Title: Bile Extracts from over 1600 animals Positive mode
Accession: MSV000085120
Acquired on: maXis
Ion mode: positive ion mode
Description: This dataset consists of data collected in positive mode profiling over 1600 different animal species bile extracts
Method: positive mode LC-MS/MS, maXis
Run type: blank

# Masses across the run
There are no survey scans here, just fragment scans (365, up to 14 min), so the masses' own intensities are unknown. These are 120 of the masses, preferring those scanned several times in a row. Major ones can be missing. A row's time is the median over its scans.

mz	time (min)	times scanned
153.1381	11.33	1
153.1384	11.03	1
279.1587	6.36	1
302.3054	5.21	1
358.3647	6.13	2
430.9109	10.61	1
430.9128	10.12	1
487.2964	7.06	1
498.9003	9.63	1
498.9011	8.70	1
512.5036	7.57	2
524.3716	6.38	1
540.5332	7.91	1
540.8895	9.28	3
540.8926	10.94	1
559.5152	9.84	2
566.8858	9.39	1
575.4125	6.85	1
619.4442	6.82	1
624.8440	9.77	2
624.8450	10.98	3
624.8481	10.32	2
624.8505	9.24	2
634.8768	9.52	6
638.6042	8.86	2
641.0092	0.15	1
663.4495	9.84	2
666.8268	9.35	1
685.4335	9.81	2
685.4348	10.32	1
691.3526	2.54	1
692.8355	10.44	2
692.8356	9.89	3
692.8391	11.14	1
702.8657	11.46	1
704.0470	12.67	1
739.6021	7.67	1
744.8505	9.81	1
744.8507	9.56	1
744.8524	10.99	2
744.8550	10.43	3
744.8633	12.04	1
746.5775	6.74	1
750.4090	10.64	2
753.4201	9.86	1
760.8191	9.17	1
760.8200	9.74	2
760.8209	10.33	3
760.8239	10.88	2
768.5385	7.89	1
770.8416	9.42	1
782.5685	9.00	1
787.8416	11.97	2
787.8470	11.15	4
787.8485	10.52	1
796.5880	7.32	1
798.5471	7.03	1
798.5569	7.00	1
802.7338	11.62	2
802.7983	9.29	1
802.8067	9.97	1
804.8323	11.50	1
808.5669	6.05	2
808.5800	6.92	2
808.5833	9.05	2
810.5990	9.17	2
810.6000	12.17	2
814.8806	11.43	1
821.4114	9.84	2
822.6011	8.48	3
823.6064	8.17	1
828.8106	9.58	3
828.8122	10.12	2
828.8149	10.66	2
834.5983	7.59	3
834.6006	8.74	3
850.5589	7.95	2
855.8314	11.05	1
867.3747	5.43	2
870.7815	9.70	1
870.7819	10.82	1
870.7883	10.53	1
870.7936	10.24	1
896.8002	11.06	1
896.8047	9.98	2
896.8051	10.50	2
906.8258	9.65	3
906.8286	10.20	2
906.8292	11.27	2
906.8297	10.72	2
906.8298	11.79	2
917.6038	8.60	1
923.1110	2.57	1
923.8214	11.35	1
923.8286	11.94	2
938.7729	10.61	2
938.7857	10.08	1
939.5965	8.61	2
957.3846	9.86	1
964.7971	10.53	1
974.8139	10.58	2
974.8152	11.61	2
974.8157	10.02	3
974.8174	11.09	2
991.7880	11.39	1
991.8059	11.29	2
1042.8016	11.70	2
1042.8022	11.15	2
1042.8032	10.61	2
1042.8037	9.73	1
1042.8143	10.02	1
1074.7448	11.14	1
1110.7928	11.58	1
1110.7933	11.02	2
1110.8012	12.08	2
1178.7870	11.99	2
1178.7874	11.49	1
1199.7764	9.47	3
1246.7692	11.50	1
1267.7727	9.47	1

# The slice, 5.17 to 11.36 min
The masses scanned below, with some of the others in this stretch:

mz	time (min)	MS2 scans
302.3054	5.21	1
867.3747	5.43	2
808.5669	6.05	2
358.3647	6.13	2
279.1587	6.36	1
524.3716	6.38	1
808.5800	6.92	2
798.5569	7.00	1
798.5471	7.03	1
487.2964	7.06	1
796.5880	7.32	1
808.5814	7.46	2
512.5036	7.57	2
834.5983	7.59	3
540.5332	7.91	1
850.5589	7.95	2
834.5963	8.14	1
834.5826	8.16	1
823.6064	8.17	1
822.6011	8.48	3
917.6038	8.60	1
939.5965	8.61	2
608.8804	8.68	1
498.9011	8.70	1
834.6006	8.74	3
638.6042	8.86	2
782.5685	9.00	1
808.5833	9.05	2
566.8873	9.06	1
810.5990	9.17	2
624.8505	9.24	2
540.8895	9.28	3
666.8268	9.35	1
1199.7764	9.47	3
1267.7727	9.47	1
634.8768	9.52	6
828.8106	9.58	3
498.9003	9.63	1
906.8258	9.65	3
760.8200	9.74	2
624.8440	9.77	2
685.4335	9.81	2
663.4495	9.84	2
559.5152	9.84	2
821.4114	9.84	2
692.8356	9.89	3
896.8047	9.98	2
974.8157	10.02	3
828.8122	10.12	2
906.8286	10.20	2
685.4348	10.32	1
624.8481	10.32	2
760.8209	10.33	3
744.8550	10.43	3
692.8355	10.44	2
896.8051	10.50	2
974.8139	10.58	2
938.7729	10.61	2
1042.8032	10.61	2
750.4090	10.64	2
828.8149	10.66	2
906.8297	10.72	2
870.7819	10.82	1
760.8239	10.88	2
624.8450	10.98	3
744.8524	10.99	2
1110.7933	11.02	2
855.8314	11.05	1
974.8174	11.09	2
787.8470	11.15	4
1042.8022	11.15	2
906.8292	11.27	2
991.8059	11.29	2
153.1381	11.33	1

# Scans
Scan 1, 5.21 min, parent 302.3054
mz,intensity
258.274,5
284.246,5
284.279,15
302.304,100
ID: Best ion formula, uncertain: C18H40NO2+.

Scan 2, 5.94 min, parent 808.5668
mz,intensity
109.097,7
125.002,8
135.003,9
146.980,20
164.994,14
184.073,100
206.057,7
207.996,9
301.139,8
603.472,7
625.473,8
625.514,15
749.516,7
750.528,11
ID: Ion C42H83NO11P+, likely [M+H]+ of C42H82NO11P; structure open. Estimated probability 0.74. Class: Glycerophospholipids.
Candidates, with the chance of each:
- CCCCCCCCCCCCCCCC(=O)OCC(COP(=O)([O-])OCC[N+](C)(C)C)OC(=O)CCCCCCCC1OOC(CCCCCCCC)O1 as [M+H]+ (46%)
- CCCCCCCCCCCCCCCC(=O)OCC(COP(=O)(O)OCC[N+](C)(C)C)OC(=O)CCCCCCCC1OOOC1CCCCCCCC as [M]+ (8%)
- other (46%)
Fragment ions:
- 164.994: C4H6O5P+
- 184.073: C5H15NO4P+
- 206.057: C7H13NO4P+
- 301.139: C11H26O7P+
- 603.472: C34H68O6P+
- 750.528: C39H77NO10P+ loss of C3H6O

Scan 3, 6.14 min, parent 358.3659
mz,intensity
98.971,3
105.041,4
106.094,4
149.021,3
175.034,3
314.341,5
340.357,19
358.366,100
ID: The ion is C22H48NO2+. This scan alone may not settle the call. Estimated probability 0.94.
Candidates for C22H44O2 [M+NH4]+, with the chance of each:
- behenic-acid, CCCCCCCCCCCCCCCCCCCCCC(=O)O (12%)
- other (88%)
Fragment ions:
- 314.341: C20H44NO+ loss of C2H4O
- 340.357: C22H46NO+ loss of H2O
- 358.366: precursor

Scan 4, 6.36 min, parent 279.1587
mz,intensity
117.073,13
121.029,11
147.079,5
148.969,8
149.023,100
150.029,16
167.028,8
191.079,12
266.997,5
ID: Ion C16H23O4+, likely [M+H]+ of C16H22O4; structure open. Estimated probability 0.95. Class: Benzene and substituted derivatives.
Fragment ions:
- 121.029: C7H5O2+
- 147.079: C10H11O+
- 149.023: C8H5O3+

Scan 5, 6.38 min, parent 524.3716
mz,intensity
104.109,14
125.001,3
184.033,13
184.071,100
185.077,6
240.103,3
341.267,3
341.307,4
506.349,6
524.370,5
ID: The ion is C26H55NO7P+. Estimated probability 1.00. Class: Glycerophospholipids.
Fragment ions:
- 184.071: C5H15NO4P+
- 341.307: C21H41O3+
- 524.370: precursor

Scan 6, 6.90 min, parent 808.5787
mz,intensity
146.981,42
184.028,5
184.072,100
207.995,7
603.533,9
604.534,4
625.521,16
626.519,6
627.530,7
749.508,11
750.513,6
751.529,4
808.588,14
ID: Probably PC 38:5, C46H82NO8P, as [M+H]+. This scan alone may not settle the call. Estimated probability 0.71.
Fragment ions:
- 184.072: C5H15NO4P+
- 603.533: C39H71O4+
- 749.508: C43H74O8P+ loss of C3H9N
- 750.513: C42H73NO8P+ loss of C4H10
- 751.529: C43H76O8P+ loss of C3H7N
- 808.588: precursor

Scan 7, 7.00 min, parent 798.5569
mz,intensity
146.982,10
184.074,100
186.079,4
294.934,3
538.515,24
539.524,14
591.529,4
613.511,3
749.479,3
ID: Ion C40H81NO12P+, likely [M+H]+ of C40H80NO12P; structure open. Estimated probability 0.94. Class: Sphingolipids.

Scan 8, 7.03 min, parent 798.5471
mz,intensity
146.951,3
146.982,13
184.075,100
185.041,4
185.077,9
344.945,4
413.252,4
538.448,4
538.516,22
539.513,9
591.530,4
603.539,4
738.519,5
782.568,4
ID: Ion C40H81NO12P+, likely [M+H]+ of C40H80NO12P; structure open. Estimated probability 0.90. Class: Sphingolipids. This scan alone may not settle the call.
Fragment ions:
- 538.448: C32H60NO5+
- 538.516: C34H68NO3+
- 539.513: C38H67O+

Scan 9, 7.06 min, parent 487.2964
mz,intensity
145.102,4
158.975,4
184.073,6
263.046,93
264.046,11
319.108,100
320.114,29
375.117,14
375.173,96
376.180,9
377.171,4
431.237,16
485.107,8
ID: Tentatively CC(C)(C)c1cc2c(c(C(C)(C)C)c1)OP(=O)(O)Oc1c(cc(C(C)(C)C)cc1C(C)(C)C)C2 (C29H43O4P, [M+H]+). Estimated probability 0.58. Class: Organic phosphoric acids and derivatives.
Candidates for C29H43O4P [M+H]+, with the chance of each:
- CC(C)(C)c1cc2c(c(C(C)(C)C)c1)OP(=O)(O)Oc1c(cc(C(C)(C)C)cc1C(C)(C)C)C2 (58%)
- other (42%)
Fragment ions:
- 263.046: C13H12O4P+
- 319.108: C17H20O4P+
- 375.173: C21H28O4P+
- 431.237: C25H36O4P+ loss of C4H8

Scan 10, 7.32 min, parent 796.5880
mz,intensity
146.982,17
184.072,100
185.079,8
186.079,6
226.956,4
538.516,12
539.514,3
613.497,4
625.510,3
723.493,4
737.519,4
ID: Ion C45H83NO8P+, likely [M+H]+ of C45H82NO8P; structure open. Estimated probability 0.81. Class: Glycerophospholipids.
Fragment ions:
- 184.072: C5H15NO4P+
- 185.079: C9H13O4+

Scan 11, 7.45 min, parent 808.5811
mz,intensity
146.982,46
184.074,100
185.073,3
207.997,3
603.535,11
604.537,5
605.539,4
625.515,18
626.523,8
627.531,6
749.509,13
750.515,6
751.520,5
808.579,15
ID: Probably PC 38:5, C46H82NO8P, as [M+H]+. This scan alone may not settle the call. Estimated probability 0.87.
Fragment ions:
- 603.535: C39H71O4+
- 749.509: C43H74O8P+ loss of C3H9N
- 751.520: C43H76O8P+ loss of C3H7N
- 808.579: precursor

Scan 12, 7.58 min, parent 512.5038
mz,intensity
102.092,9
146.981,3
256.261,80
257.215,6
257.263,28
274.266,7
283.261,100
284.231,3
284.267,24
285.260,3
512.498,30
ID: The ion is C32H66NO3+. Estimated probability 0.94.
Fragment ions:
- 102.092: C5H12NO+
- 256.261: C16H34NO+
- 283.261: C18H35O2+
- 512.498: precursor

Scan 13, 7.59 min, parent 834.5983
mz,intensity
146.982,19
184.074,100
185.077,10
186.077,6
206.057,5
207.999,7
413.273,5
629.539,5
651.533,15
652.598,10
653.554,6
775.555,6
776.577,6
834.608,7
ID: Ion C48H85NO8P+, likely [M+H]+ of C48H84NO8P; structure open. Estimated probability 0.83. Class: Glycerophospholipids.
Fragment ions:
- 206.057: C7H13NO4P+
- 207.999: C5H7NO6P+
- 653.554: C43H73O4+
- 775.555: C46H80O7P+ loss of C2H5NO
- 834.608: precursor

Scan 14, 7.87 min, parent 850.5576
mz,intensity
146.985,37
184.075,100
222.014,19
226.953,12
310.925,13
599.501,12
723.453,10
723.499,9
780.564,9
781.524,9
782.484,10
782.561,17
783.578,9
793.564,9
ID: A weak lead: PS 41:6, C47H80NO10P, [M+H]+. Estimated probability 0.58.
Fragment ions:
- 146.985: C4H4O4P+
- 599.501: C39H67O4+
- 723.453: C40H68O9P+

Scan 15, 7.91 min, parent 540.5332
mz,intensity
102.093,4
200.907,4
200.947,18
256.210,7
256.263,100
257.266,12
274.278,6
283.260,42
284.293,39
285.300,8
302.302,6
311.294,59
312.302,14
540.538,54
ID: The ion is C34H70NO3+. Estimated probability 0.99.
Fragment ions:
- 256.263: C16H34NO+
- 283.260: C18H35O2+
- 284.293: C18H38NO+
- 311.294: C20H39O2+
- 540.538: precursor

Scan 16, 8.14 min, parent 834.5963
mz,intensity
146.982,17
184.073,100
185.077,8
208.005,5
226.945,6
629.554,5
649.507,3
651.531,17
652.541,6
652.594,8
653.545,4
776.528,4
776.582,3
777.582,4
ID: Ion C48H85NO8P+, likely [M+H]+ of C48H84NO8P; structure open. Estimated probability 0.83. Class: Glycerophospholipids.
Fragment ions:
- 184.073: C5H15NO4P+
- 629.554: C41H73O4+
- 777.582: C46H82O7P+ loss of C2H3NO

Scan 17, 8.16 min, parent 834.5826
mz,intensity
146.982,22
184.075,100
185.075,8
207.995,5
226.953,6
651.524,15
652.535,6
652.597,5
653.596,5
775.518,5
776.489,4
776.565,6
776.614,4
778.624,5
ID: A weak lead: PC 36:2;O3, C44H84NO11P, [M+H]+. Estimated probability 0.58.
Fragment ions:
- 184.075: C12H10NO+
- 653.596: C41H82O3P+
- 775.518: C41H76O11P+ loss of C3H9N

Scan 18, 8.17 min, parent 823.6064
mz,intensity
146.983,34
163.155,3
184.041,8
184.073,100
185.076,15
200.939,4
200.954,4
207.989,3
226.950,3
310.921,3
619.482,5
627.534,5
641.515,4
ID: Best ion formula, uncertain: C47H85NO8P+.

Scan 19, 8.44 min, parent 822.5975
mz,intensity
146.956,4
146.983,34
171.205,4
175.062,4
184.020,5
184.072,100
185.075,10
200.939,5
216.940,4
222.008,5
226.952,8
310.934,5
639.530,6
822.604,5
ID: Best ion formula, uncertain: C47H85NO8P+.
Fragment ions:
- 146.983: C4H4O4P+
- 184.072: C5H15NO4P+
- 822.604: precursor

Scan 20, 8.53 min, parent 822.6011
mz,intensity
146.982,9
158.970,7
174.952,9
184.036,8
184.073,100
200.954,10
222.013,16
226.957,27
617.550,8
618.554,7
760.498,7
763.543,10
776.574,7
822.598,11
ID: Best ion formula, uncertain: C47H85NO8P+.
Fragment ions:
- 146.982: C4H4O4P+
- 158.970: CH4O7P+
- 184.036: C4H11NO5P+
- 184.073: C5H15NO4P+
- 617.550: C40H73O4+
- 822.598: precursor

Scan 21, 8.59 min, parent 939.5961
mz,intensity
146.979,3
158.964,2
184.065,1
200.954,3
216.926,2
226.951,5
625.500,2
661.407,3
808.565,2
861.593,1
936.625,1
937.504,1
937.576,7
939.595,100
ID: Best ion formula, uncertain: C51H88O13P+. This scan alone may not settle the call.

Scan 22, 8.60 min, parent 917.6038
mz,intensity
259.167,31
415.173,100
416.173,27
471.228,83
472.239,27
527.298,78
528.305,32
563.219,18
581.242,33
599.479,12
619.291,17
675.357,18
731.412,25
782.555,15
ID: Best ion formula, uncertain: C56H85O10+. Estimated probability 0.58.
Candidates for C56H84O10 [M+H]+, with the chance of each:
- CC(C)(C)c1cc(CCC(=O)OCC(CO)(COC(=O)CCc2cc(C(C)(C)C)c(O)c(C(C)(C)C)c2)COC(=O)CCc2cc(C(C)(C)C)c(O)c(C(C)(C)C)c2)cc(C(C)(C)C)c1O (41%)
- other (59%)
Fragment ions:
- 259.167: C17H23O2+
- 415.173: C23H27O7+
- 471.228: C34H31O2+
- 527.298: C31H43O7+
- 581.242: C32H37O10+
- 599.479: C42H63O2+
- 619.291: C36H43O9+
- 675.357: C40H51O9+
- 731.412: C44H59O9+

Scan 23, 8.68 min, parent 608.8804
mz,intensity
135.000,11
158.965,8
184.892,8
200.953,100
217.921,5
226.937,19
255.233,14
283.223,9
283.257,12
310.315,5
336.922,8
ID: Likely inorganic or metal-containing ion. Estimated probability 0.80.

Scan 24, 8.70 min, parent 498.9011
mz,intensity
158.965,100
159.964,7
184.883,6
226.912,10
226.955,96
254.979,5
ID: Likely salt cluster ion. Estimated probability 0.80.

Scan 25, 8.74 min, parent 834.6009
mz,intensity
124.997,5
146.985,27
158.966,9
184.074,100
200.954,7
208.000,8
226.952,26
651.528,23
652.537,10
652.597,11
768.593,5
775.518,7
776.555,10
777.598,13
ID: Ion C48H85NO8P+, likely [M+H]+ of C48H84NO8P; structure open. Estimated probability 0.85. Class: Glycerophospholipids.
Fragment ions:
- 146.985: C4H4O4P+
- 208.000: C5H7NO6P+
- 652.537: C39H75NO4P+
- 768.593: C44H83NO7P+ loss of C4H2O
- 775.518: C45H76O8P+ loss of C3H9N
- 776.555: C45H79NO7P+ loss of C3H6O

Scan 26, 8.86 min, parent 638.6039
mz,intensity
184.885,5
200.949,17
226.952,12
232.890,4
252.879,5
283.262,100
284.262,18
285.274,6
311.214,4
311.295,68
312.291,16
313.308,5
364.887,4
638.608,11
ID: Tentative formulas, best first: C40H80NO4+ 0.64. Assuming C40H80NO4+: fragments: 313.308 C20H41O2+, 312.291 C19H38NO2+, 311.295 C20H39O2+, 283.262 C18H35O2+. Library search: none.

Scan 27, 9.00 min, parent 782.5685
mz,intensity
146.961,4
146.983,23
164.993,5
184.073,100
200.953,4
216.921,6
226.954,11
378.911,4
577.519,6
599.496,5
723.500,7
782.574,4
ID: Best ion formula, uncertain: C42H82NNaO8P+. Estimated probability 0.64.
Fragment ions:
- 146.983: C4H4O4P+
- 164.993: C2H7NaO5P+
- 782.574: precursor

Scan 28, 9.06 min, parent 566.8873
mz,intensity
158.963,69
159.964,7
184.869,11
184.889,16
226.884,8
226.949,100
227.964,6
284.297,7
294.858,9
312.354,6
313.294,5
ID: Likely salt cluster ion. Estimated probability 0.86.

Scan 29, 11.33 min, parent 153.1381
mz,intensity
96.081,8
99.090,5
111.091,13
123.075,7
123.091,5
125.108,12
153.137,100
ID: The ion is C9H17N2+. Estimated probability 1.00. Class: Azepanes.
Fragment ions:
- 96.081: C6H10N+ loss of C3H7N
- 99.090: C5H11N2+ loss of C4H6
- 111.091: C6H11N2+ loss of C3H6
- 123.091: C7H11N2+ loss of C2H6
- 125.108: C7H13N2+ loss of C2H4
- 153.137: precursor

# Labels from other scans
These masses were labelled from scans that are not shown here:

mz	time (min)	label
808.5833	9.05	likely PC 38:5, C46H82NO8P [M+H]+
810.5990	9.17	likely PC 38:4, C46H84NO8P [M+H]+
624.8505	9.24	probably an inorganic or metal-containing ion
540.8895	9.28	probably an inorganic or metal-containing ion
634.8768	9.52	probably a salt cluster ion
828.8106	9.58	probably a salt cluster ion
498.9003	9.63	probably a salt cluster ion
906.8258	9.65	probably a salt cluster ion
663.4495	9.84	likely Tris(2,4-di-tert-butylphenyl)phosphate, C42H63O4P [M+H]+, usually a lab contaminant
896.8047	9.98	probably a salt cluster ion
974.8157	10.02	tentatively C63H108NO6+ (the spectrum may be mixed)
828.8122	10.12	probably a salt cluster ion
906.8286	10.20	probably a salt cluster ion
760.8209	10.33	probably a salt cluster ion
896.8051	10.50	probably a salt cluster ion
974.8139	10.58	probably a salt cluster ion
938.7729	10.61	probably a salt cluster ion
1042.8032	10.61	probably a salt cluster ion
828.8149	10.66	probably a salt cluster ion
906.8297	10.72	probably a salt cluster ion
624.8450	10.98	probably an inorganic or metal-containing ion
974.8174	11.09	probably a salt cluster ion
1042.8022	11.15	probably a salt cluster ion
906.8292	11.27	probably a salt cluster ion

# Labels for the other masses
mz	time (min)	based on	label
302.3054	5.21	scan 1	tentatively C18H40NO2+
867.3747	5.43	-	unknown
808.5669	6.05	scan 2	probably C42H82NO11P [M+H]+
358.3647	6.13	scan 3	probably C22H48NO2+
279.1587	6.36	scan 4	probably C16H22O4 [M+H]+
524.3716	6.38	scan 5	C26H55NO7P+
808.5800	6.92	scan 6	likely PC 38:5, C46H82NO8P [M+H]+
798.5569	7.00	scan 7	probably C40H80NO12P [M+H]+
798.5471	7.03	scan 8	probably C40H80NO12P [M+H]+
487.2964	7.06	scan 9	tentatively CC(C)(C)c1cc2c(c(C(C)(C)C)c1)OP(=O)(O)Oc1c(cc(C(C)(C)C)cc1C(C)(C)C)C2, C29H43O4P [M+H]+, usually a lab contaminant
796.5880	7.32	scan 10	probably C45H82NO8P [M+H]+
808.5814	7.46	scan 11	likely PC 38:5, C46H82NO8P [M+H]+
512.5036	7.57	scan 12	C32H66NO3+
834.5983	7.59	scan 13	probably C48H84NO8P [M+H]+
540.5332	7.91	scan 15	C34H70NO3+
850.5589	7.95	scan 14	tentatively PS 41:6, C47H80NO10P [M+H]+
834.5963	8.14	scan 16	probably C48H84NO8P [M+H]+
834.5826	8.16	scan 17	tentatively PC 36:2;O3, C44H84NO11P [M+H]+
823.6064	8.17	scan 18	perhaps an isotope peak of C47H85NO8P+
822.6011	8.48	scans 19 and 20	tentatively C47H85NO8P+
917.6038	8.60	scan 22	tentatively C56H85O10+
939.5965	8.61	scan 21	tentatively C51H88O13P+
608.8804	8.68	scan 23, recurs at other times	probably an inorganic or metal-containing ion (perhaps background, or a peak's tail)
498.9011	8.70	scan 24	probably a salt cluster ion
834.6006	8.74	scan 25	probably C48H84NO8P [M+H]+
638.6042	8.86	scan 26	unknown
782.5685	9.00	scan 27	tentatively C42H82NNaO8P+
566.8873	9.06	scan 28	probably a salt cluster ion
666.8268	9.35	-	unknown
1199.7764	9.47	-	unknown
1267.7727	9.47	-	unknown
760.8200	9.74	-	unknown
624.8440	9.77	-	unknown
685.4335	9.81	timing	probably [M+Na]+ of the molecule that gives 663.4495 (likely Tris(2,4-di-tert-butylphenyl)phosphate), usually a lab contaminant
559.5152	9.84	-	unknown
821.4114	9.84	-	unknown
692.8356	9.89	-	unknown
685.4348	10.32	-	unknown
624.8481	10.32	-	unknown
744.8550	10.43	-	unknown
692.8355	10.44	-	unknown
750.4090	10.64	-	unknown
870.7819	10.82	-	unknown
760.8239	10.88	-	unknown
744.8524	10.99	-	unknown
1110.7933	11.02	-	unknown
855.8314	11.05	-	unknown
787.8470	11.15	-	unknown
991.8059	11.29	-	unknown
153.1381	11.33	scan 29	C9H17N2+

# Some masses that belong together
- At 9.84 min, 2 masses probably come from one molecule, likely Tris(2,4-di-tert-butylphenyl)phosphate (C42H63O4P), usually a lab contaminant: 663.4495 [M+H]+ and 685.4335 [M+Na]+.